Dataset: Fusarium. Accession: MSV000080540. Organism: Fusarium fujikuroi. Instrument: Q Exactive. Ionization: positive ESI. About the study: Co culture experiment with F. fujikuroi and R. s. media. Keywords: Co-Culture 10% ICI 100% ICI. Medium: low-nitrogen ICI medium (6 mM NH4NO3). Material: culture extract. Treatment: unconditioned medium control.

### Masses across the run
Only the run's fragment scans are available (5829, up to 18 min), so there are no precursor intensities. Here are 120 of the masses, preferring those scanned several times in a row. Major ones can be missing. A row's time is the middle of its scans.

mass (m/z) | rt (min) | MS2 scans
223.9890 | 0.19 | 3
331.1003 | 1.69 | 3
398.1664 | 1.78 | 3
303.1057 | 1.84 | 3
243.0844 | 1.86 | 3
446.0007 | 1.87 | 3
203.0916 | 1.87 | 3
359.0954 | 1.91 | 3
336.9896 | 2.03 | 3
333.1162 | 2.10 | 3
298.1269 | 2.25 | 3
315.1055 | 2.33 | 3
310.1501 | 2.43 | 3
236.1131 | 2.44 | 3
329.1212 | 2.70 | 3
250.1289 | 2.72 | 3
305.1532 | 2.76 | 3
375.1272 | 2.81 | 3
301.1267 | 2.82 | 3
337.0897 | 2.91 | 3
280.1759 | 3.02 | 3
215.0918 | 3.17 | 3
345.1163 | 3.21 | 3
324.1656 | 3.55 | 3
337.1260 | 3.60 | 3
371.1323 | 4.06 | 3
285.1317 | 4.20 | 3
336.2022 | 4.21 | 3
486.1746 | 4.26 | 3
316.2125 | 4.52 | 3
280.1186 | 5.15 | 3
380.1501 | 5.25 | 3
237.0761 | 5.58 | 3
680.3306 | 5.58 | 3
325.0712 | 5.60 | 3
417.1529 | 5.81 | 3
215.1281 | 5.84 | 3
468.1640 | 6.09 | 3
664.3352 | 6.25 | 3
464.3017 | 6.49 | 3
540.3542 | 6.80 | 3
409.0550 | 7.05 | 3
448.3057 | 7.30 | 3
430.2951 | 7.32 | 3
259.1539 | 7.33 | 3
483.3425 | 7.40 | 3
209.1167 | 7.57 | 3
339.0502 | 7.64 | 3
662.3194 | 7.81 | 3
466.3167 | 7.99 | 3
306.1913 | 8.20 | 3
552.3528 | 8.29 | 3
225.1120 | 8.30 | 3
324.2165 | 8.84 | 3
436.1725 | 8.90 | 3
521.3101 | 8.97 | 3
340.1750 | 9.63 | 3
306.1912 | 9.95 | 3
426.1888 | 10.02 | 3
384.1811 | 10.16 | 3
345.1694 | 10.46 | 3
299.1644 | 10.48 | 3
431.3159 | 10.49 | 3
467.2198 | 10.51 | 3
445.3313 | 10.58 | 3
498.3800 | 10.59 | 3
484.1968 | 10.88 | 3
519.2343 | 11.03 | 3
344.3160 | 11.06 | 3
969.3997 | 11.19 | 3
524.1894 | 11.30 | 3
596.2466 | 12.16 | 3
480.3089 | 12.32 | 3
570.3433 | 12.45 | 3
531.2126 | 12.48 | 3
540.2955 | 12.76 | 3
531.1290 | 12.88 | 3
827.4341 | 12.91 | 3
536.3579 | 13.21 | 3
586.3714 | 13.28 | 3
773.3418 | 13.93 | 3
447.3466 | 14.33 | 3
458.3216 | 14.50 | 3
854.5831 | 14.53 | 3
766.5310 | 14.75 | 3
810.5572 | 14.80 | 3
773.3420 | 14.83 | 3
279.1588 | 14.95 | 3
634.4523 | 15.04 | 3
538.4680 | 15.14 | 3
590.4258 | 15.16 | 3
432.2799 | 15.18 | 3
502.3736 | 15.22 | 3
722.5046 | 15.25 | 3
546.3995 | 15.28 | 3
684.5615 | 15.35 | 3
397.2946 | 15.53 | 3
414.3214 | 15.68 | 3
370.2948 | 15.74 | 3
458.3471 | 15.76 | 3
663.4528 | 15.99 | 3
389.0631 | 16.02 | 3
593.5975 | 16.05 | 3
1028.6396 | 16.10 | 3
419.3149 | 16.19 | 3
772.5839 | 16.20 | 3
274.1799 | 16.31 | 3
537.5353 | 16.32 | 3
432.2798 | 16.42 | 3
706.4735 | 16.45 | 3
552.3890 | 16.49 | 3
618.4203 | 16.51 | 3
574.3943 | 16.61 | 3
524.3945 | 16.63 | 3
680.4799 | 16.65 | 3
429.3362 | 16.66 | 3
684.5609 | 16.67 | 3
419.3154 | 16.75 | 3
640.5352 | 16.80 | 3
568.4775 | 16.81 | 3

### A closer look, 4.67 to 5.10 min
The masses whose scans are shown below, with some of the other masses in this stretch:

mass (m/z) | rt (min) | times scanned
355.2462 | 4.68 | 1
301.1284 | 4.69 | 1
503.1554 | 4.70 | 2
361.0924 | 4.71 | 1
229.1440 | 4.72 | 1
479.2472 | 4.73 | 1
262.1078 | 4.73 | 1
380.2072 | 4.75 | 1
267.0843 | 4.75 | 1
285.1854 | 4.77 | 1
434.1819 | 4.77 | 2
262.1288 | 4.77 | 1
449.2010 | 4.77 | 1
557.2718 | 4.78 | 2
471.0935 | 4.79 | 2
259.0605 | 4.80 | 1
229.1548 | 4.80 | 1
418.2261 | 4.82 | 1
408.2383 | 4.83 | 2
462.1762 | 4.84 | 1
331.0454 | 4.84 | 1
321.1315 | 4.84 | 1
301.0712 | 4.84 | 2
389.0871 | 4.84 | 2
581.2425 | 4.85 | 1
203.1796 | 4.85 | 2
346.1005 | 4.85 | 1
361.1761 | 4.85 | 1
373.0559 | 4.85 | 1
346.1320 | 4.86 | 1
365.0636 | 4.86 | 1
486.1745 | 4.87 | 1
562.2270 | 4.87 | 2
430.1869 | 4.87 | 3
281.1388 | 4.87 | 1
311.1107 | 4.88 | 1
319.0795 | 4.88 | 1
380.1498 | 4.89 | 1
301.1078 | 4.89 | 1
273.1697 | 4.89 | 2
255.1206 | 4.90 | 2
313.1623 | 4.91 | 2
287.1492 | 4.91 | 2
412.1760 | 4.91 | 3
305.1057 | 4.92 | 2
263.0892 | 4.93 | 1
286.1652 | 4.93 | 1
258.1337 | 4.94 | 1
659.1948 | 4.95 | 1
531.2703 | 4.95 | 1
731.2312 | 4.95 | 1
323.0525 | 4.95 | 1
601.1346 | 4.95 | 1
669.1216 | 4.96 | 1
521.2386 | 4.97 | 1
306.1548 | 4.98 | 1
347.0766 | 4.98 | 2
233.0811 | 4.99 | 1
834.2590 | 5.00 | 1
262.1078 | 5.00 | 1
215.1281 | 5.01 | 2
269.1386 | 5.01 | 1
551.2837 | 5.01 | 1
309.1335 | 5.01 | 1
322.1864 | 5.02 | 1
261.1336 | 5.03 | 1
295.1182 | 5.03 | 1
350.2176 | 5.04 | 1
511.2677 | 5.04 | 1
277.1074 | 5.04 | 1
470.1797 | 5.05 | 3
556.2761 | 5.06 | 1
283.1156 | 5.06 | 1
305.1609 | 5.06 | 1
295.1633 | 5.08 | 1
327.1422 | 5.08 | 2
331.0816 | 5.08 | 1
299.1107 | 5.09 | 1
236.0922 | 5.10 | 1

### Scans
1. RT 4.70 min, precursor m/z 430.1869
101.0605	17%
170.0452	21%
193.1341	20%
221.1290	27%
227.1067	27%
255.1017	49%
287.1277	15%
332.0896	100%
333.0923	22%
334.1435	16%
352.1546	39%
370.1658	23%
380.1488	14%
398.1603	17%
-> Reads as calcium adduct ion (CaC17H32N3O7+).

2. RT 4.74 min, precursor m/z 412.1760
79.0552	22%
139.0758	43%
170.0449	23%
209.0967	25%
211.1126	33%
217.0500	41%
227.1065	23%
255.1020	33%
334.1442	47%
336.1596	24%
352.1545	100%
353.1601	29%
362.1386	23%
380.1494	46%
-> Reads as calcium adduct ion (CaC16H35NO6Cl+).

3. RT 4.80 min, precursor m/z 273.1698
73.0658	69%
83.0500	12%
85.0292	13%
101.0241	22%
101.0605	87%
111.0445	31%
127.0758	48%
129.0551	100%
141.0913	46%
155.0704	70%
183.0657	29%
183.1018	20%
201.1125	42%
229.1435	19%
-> Candidate ion formulas, none certain: C14H25O5+, score 0.81. Top candidate: [M+H]+ of C14H24O5. If C14H25O5+: peaks explained: 229.1435 C12H21O4+, 201.1125 C10H17O4+, 183.1018 C10H15O3+, 155.0704 C8H11O3+, 141.0913 C8H13O2+, 129.0551 C6H9O3+, 127.0758 C7H11O2+, 111.0445 C6H7O2+, 101.0605 C5H9O2+, 101.0241 C4H5O3+, 85.0292 C4H5O2+, 83.0500 C5H7O+, 73.0658 C4H9O+. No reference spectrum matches.

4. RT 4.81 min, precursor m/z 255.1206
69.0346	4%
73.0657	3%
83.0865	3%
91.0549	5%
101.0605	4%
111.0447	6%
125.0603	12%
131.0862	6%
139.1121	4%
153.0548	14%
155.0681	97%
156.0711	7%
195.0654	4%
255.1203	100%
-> Low-mass fragments fit 131.0862 C10H11+, 91.0549 C7H7+. Formula: undetermined. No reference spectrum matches.

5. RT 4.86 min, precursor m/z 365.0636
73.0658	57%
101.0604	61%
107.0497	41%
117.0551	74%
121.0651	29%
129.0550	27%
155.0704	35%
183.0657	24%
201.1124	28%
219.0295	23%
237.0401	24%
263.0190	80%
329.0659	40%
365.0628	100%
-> Low-mass fragments fit 129.0550 C6H9O3+, 121.0651 C8H9O+, 117.0551 C5H9O3+, 107.0497 C7H7O+, 101.0604 C5H9O2+, 73.0658 C4H9O+. Candidate ion formulas, none certain: C12H17N2O9S+, score 0.12. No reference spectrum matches.

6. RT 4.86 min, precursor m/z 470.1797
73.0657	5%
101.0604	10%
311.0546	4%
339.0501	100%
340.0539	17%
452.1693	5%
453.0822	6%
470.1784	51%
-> Low-mass fragments fit 101.0604 C5H9O2+. Candidate ion formulas, none certain: C23H29NNaO8+, score 0.15. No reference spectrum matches.

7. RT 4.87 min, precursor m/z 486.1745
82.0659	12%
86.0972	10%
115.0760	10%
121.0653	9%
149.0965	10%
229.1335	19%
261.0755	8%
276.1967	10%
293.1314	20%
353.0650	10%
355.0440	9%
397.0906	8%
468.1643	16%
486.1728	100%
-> Mass differences fit H2O to 468.1643. Low-mass fragments fit 149.0965 C10H13O+, 121.0653 C8H9O+, 115.0760 C6H11O2+, 86.0972 C5H12N+, 82.0659 C5H8N+. Possible markers: 86.0972 (leucine or isoleucine immonium). Formula: undetermined. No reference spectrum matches.

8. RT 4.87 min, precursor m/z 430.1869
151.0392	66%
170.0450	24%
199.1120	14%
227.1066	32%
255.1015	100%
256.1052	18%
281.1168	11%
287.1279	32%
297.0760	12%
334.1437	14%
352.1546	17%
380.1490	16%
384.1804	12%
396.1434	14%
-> Reads as calcium adduct ion (CaC17H32N3O7+).

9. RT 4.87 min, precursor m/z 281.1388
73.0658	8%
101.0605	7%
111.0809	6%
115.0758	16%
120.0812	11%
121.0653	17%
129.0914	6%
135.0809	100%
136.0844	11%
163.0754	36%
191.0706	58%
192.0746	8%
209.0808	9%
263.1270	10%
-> Mass differences fit C6H10O4 to 135.0809. Candidate ion formulas, none certain: C15H21O5+, score 0.88. Top candidate: [M+H]+ of C15H20O5. If C15H21O5+: fragment formulas: 209.0808 C11H13O4+, 191.0706 C11H11O3+, 163.0754 C10H11O2+, 135.0809 C9H11O+, 129.0914 C7H13O2+, 121.0653 C8H9O+, 115.0758 C6H11O2+, 111.0809 C7H11O+, 101.0605 C5H9O2+, 73.0658 C4H9O+. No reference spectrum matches.

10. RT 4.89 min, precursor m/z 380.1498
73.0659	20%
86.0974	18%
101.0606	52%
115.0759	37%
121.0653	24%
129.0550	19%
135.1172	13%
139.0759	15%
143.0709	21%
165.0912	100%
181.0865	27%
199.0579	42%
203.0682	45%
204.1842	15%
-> Ion formula probably C22H22NO5+. This ion alone may not settle the call.
Fragment ions: 181.0865 = C10H13O3+; 165.0912 = C10H13O2+; 143.0709 = C7H11O3+; 139.0759 = C8H11O2+; 135.1172 = C10H15+; 129.0550 = C6H9O3+; 121.0653 = C8H9O+; 115.0759 = C6H11O2+; 101.0606 = C5H9O2+; 86.0974 = C5H12N+; 73.0659 = C4H9O+

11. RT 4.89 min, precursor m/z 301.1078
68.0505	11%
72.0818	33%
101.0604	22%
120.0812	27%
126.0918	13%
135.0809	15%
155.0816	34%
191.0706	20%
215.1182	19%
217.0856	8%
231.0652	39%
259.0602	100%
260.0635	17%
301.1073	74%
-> Low-mass fragments fit 135.0809 C9H11O+, 126.0918 C7H12NO+, 120.0812 C8H10N+, 101.0604 C5H9O2+, 72.0818 C4H10N+. Possible markers: 120.0812 (phenylalanine immonium). Formula: undetermined. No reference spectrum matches.

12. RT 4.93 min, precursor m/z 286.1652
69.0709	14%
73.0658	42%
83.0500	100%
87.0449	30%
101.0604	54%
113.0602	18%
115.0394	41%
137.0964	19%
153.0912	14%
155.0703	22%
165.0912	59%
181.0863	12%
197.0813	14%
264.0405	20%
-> Ion formula probably C14H24NO5+. The call may need more than this one scan.
Fragment ions: 197.0813 = C10H13O4+; 181.0863 = C10H13O3+; 165.0912 = C10H13O2+; 155.0703 = C8H11O3+; 153.0912 = C9H13O2+; 137.0964 = C9H13O+; 115.0394 = C5H7O3+; 113.0602 = C6H9O2+; 101.0604 = C5H9O2+; 87.0449 = C4H7O2+; 83.0500 = C5H7O+; 73.0658 = C4H9O+; 69.0709 = C5H9+

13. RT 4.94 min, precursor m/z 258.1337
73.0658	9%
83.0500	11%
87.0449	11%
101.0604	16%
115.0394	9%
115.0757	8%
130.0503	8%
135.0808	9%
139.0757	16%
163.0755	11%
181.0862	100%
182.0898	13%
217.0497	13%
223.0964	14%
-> Ion C12H20NO5+, likely [M+NH4]+ of C12H16O5; structure open.
Fragment ions: 223.0964 = C12H15O4+; 181.0862 = C10H13O3+; 163.0755 = C10H11O2+; 139.0757 = C8H11O2+; 135.0808 = C9H11O+; 115.0757 = C6H11O2+; 115.0394 = C5H7O3+; 101.0604 = C5H9O2+; 87.0449 = C4H7O2+; 83.0500 = C5H7O+; 73.0658 = C4H9O+

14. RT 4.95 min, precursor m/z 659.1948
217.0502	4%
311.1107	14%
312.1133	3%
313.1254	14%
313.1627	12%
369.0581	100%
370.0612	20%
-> Ion C30H36NaO15+, likely [M+Na]+ of C30H36O15; structure open. Class: Flavonoids.
Fragment ions: 369.0581 = C17H14NaO8+; 313.1627 = C14H26NaO6+; 313.1254 = C13H22NaO7+; 311.1107 = C13H20NaO7+

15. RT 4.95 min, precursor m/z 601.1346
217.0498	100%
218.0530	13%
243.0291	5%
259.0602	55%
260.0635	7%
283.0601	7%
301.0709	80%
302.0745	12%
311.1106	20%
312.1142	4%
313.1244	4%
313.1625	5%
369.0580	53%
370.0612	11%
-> Ion formula C32H25O12+; adduct and structure open.
Fragment ions: 313.1244 = C22H17O2+; 301.0709 = C16H13O6+; 283.0601 = C16H11O5+; 259.0602 = C14H11O5+; 243.0291 = C13H7O5+; 217.0498 = C12H9O4+

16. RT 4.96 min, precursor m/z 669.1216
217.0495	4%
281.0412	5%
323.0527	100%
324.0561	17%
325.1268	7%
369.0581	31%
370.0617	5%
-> Ion formula probably C33H26NaO14+. This ion alone may not settle the call.
Fragment ions: 369.0581 = C17H14NaO8+; 323.0527 = C16H12NaO6+

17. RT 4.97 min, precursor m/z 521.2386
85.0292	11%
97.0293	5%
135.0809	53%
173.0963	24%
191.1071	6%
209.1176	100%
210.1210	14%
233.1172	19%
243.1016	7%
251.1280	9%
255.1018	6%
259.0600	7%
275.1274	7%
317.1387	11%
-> Ion C27H37O10+, likely [M+H]+ of C27H36O10; structure open. Class: Benzene and substituted derivatives.
Fragment ions: 317.1387 = C18H21O5+; 275.1274 = C16H19O4+; 259.0600 = C14H11O5+; 255.1018 = C16H15O3+; 251.1280 = C14H19O4+; 243.1016 = C15H15O3+; 233.1172 = C14H17O3+; 209.1176 = C12H17O3+; 191.1071 = C12H15O2+; 173.0963 = C12H13O+; 135.0809 = C9H11O+; 97.0293 = C5H5O2+; 85.0292 = C4H5O2+

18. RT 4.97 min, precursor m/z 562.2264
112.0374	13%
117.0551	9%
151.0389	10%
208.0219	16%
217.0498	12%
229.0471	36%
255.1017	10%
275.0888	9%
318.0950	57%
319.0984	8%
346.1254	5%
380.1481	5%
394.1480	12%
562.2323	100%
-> Low-mass fragments fit 117.0551 C5H9O3+. Formula: undetermined. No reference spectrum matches.

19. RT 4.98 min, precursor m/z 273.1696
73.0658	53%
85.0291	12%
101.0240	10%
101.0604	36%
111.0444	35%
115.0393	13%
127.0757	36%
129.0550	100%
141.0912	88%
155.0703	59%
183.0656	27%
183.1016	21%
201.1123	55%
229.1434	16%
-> Best formula C14H24O5 as [M+H]+; not identified further.
Fragment ions: 229.1434 = C12H21O4+; 201.1123 = C10H17O4+; 183.1016 = C10H15O3+; 155.0703 = C8H11O3+; 141.0912 = C8H13O2+; 129.0550 = C6H9O3+; 127.0757 = C7H11O2+; 115.0393 = C5H7O3+; 111.0444 = C6H7O2+; 101.0604 = C5H9O2+; 101.0240 = C4H5O3+; 85.0291 = C4H5O2+; 73.0658 = C4H9O+

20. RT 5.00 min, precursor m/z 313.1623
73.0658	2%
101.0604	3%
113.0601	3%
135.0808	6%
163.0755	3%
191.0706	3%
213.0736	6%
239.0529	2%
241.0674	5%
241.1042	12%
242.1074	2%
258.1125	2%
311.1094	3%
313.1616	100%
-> Low-mass fragments fit 135.0808 C9H11O+, 113.0601 C6H9O2+, 101.0604 C5H9O2+, 73.0658 C4H9O+. Formula: undetermined. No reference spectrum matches.

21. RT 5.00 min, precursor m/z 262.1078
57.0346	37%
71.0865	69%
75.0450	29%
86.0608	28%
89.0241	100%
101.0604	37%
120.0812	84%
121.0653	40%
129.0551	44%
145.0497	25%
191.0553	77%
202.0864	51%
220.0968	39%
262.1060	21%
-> Ion formula probably C14H16NO4+.
Fragment ions: 262.1060 = C14H16NO4+ precursor; 220.0968 = C12H14NO3+; 202.0864 = C12H12NO2+; 145.0497 = C6H9O4+; 129.0551 = C6H9O3+; 121.0653 = C8H9O+; 120.0812 = C8H10N+; 101.0604 = C5H9O2+; 89.0241 = C3H5O3+; 86.0608 = C4H8NO+; 75.0450 = C3H7O2+; 71.0865 = C5H11+; 57.0346 = C3H5O+

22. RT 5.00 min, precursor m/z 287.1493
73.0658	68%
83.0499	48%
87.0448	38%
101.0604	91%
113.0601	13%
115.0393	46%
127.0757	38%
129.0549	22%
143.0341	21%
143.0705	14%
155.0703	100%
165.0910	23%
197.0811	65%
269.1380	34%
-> Ion formula probably C14H23O6+. The call may need more than this one scan.
Fragment ions: 269.1380 = C14H21O5+; 197.0811 = C10H13O4+; 165.0910 = C10H13O2+; 155.0703 = C8H11O3+; 143.0705 = C7H11O3+; 143.0341 = C6H7O4+; 129.0549 = C6H9O3+; 127.0757 = C7H11O2+; 115.0393 = C5H7O3+; 113.0601 = C6H9O2+; 101.0604 = C5H9O2+; 87.0448 = C4H7O2+; 83.0499 = C5H7O+; 73.0658 = C4H9O+

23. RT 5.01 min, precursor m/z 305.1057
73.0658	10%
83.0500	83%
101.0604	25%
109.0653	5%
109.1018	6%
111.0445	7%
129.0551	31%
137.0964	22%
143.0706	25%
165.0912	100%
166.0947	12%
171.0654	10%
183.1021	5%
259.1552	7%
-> Low-mass fragments fit 137.0964 C9H13O+, 129.0551 C6H9O3+, 111.0445 C6H7O2+, 109.1018 C8H13+, 101.0604 C5H9O2+, 83.0500 C5H7O+, 73.0658 C4H9O+. Candidate ion formulas, none certain: C13H21O6S+, score 0.18. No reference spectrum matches.

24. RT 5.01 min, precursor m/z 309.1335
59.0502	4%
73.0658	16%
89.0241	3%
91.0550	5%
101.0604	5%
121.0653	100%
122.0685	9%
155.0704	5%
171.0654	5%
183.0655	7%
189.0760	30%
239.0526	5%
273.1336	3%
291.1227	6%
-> Level 4: C16H20O6 | [M+H]+.
Fragment ions: 291.1227 = C16H19O5+; 189.0760 = C8H13O5+; 183.0655 = C9H11O4+; 171.0654 = C8H11O4+; 155.0704 = C8H11O3+; 121.0653 = C8H9O+; 101.0604 = C5H9O2+; 91.0550 = C7H7+; 73.0658 = C4H9O+; 59.0502 = C3H7O+

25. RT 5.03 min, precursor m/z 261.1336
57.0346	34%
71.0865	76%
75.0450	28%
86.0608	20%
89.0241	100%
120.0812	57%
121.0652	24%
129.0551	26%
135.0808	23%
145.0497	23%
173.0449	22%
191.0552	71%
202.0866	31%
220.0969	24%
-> Low-mass fragments fit 129.0551 C6H9O3+, 120.0812 C8H10N+, 89.0241 C3H5O3+, 86.0608 C4H8NO+, 75.0450 C3H7O2+, 71.0865 C5H11+. Possible markers: 120.0812 (phenylalanine immonium). Formula: undetermined. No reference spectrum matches.

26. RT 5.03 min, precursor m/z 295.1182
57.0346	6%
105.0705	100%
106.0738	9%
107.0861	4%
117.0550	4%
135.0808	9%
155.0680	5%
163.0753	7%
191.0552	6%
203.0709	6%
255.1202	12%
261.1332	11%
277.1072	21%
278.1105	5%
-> Formula C15H18O6 ([M+H]+), rings plus double bonds: 7. No structure assigned.
Fragment ions: 277.1072 = C15H17O5+; 203.0709 = C12H11O3+; 191.0552 = C7H11O6+; 163.0753 = C10H11O2+; 135.0808 = C9H11O+; 105.0705 = C8H9+; 57.0346 = C3H5O+

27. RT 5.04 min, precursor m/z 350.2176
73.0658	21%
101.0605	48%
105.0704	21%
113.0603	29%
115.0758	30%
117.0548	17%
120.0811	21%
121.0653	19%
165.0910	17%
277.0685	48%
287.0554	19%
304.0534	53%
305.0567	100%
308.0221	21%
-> Ion formula probably C16H32NO7+. The call may need more than this one scan.
Fragment ions: 165.0910 = C10H13O2+; 121.0653 = C8H9O+; 117.0548 = C5H9O3+; 115.0758 = C6H11O2+; 113.0603 = C6H9O2+; 105.0704 = C8H9+; 101.0605 = C5H9O2+; 73.0658 = C4H9O+

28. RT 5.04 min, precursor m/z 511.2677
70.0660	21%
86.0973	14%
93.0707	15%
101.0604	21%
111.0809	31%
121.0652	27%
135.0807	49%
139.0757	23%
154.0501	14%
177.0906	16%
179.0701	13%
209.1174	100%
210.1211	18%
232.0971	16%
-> Low-mass fragments fit 121.0652 C8H9O+, 111.0809 C7H11O+, 101.0604 C5H9O2+, 93.0707 C7H9+, 86.0973 C5H12N+, 70.0660 C4H8N+. Possible markers: 70.0660 (proline immonium). Formula: undetermined. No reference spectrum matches.

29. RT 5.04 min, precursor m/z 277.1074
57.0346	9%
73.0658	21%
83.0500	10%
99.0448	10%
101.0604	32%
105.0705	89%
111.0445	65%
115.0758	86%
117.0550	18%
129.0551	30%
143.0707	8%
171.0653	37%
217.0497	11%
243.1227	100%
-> Ion formula probably C15H17O5+.
Fragment ions: 217.0497 = C12H9O4+; 171.0653 = C8H11O4+; 143.0707 = C7H11O3+; 129.0551 = C6H9O3+; 117.0550 = C5H9O3+; 115.0758 = C6H11O2+; 111.0445 = C6H7O2+; 105.0705 = C8H9+; 101.0604 = C5H9O2+; 99.0448 = C5H7O2+; 83.0500 = C5H7O+; 73.0658 = C4H9O+; 57.0346 = C3H5O+

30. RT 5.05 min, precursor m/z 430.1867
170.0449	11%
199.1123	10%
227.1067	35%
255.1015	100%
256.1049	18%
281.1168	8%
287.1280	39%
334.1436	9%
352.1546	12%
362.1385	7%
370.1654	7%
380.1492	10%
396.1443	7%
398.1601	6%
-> Ion C23H28NO7+, likely [M+H]+ of C23H27NO7; structure open.
Fragment ions: 398.1601 = C22H24NO6+; 396.1443 = C22H22NO6+; 380.1492 = C22H22NO5+; 370.1654 = C21H24NO5+; 362.1385 = C22H20NO4+; 352.1546 = C21H22NO4+; 334.1436 = C21H20NO3+; 287.1280 = C17H19O4+; 281.1168 = C18H17O3+; 255.1015 = C16H15O3+; 227.1067 = C15H15O2+; 199.1123 = C14H15O+; 170.0449 = C7H8NO4+

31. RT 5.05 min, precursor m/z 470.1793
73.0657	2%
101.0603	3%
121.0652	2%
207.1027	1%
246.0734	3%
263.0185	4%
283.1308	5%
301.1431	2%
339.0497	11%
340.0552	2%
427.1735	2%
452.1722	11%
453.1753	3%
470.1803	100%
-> Mass differences fit HNCO to 427.1735. Low-mass fragments fit 121.0652 C8H9O+, 101.0603 C5H9O2+, 73.0657 C4H9O+. Formula: undetermined. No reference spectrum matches.

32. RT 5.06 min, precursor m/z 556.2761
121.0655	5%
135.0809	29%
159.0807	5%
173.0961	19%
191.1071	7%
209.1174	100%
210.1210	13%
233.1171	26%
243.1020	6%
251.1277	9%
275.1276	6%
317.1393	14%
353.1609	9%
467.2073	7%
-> Low-mass fragments fit 135.0809 C9H11O+, 121.0655 C8H9O+. Formula: undetermined. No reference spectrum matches.

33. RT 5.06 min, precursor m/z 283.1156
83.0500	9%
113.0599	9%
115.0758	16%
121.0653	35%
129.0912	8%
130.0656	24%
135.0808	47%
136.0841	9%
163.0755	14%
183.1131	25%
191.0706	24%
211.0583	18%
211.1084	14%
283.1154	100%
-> Low-mass fragments fit 130.0656 C9H8N+, 121.0653 C8H9O+, 115.0758 C6H11O2+, 83.0500 C5H7O+. Possible markers: 130.0656 (indole methylene). Formula: undetermined. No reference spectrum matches.

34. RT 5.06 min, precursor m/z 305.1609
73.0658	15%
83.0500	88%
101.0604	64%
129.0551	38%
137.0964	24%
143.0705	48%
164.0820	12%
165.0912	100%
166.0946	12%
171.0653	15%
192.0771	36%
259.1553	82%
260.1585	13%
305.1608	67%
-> Mass differences fit CH2O2 to 259.1553. Candidate ion formulas, none certain: C15H21N4O3+, score 0.78; C14H25O7+, score 0.22. Top candidate: [M+H]+ of C15H20N4O3. If C15H21N4O3+: fragment formulas: 259.1553 C14H19N4O+, 192.0771 C9H10N3O2+, 165.0912 C10H13O2+, 164.0820 C8H10N3O+, 143.0705 C7H11O3+, 137.0964 C9H13O+, 129.0551 C6H9O3+, 101.0604 C5H9O2+, 83.0500 C5H7O+, 73.0658 C4H9O+. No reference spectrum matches.

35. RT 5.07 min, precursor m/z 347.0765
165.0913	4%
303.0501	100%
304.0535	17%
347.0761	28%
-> Ion formula probably C17H15O8+. A better scan would help confirm this.
Fragment ions: 347.0761 = C17H15O8+ precursor; 303.0501 = C15H11O7+

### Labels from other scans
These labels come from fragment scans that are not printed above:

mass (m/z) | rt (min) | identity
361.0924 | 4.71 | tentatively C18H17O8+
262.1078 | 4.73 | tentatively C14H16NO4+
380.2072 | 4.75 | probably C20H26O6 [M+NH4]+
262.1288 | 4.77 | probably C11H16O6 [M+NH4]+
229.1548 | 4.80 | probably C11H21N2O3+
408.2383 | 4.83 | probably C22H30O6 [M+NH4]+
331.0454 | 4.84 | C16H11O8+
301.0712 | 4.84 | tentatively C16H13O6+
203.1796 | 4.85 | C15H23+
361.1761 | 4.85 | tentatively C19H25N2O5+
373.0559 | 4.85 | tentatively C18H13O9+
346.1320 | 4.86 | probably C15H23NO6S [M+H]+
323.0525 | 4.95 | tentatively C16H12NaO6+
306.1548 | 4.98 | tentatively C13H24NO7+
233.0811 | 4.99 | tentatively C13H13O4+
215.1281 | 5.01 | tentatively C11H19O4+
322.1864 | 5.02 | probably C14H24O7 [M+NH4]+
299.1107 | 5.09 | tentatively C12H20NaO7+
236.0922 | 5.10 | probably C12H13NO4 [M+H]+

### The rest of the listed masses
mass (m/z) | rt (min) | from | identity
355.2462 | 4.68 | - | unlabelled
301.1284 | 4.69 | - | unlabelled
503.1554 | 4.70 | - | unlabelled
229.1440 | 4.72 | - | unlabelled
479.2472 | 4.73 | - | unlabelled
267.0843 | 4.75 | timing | probably [M+Na]+ of the molecule that gives 262.1288 (C11H16O6)
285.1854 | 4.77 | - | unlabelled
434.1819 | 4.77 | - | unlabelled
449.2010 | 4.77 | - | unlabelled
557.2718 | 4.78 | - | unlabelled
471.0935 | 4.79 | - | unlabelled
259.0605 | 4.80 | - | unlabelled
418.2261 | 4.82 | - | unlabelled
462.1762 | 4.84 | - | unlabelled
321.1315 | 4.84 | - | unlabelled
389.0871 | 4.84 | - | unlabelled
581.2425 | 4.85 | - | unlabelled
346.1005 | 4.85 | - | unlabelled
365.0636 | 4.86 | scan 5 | unlabelled
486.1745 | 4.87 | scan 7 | unlabelled
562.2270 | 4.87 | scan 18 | unlabelled
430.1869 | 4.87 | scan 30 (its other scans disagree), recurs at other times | probably C23H27NO7 [M+H]+ (perhaps background, or a peak's tail)
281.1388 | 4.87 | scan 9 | unlabelled
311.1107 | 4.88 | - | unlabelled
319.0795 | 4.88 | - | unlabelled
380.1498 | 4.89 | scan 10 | tentatively C22H22NO5+
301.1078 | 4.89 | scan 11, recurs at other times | unlabelled (perhaps background, or a peak's tail)
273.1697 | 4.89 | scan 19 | probably C14H24O5 [M+H]+
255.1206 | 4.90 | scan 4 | unlabelled
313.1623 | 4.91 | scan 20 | unlabelled
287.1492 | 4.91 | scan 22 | tentatively C14H23O6+
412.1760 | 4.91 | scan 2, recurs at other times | probably a calcium adduct ion (perhaps background, or a peak's tail)
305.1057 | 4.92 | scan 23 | unlabelled
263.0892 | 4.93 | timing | probably [M+Na]+ of the molecule that gives 258.1337 (C12H16O5)
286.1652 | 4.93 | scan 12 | tentatively C14H24NO5+
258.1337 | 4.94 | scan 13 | probably C12H16O5 [M+NH4]+
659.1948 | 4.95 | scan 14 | probably C30H36O15 [M+Na]+
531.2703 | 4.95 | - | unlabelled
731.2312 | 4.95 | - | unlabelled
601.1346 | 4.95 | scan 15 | C32H25O12+
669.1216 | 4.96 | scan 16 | tentatively C33H26NaO14+
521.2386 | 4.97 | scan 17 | probably C27H36O10 [M+H]+
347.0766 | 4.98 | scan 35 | tentatively C17H15O8+
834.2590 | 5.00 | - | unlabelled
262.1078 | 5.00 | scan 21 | tentatively C14H16NO4+
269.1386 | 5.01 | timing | probably [M+H-2H2O]+ of the molecule that gives 322.1864 (C14H24O7)
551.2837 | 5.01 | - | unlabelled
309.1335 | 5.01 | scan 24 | probably C16H20O6 [M+H]+
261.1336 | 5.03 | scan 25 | unlabelled
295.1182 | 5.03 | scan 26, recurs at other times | probably C15H18O6 [M+H]+ (perhaps background, or a peak's tail)
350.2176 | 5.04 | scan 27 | tentatively C16H32NO7+
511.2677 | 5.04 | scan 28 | unlabelled
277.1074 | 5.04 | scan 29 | tentatively C15H17O5+
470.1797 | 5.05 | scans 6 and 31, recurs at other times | unlabelled (perhaps background, or a peak's tail)
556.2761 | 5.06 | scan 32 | unlabelled
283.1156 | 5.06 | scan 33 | unlabelled
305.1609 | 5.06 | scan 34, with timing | probably [M+H]+ of the molecule that gives 322.1864 (C14H24O7)
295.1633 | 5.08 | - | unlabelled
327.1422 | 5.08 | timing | probably [M+Na]+ of the molecule that gives 322.1864 (C14H24O7)
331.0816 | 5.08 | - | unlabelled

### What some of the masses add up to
- At 4.77 min, 2 masses probably come from one molecule, C11H16O6: 262.1288 [M+NH4]+ and 267.0843 [M+Na]+.
- At 4.94 min, 2 masses probably come from one molecule, C12H16O5: 258.1337 [M+NH4]+ and 263.0892 [M+Na]+.
- At 5.02 min, 4 masses probably come from one molecule, C14H24O7: 322.1864 [M+NH4]+, 305.1609 [M+H]+, 327.1422 [M+Na]+ and 269.1386 [M+H-2H2O]+.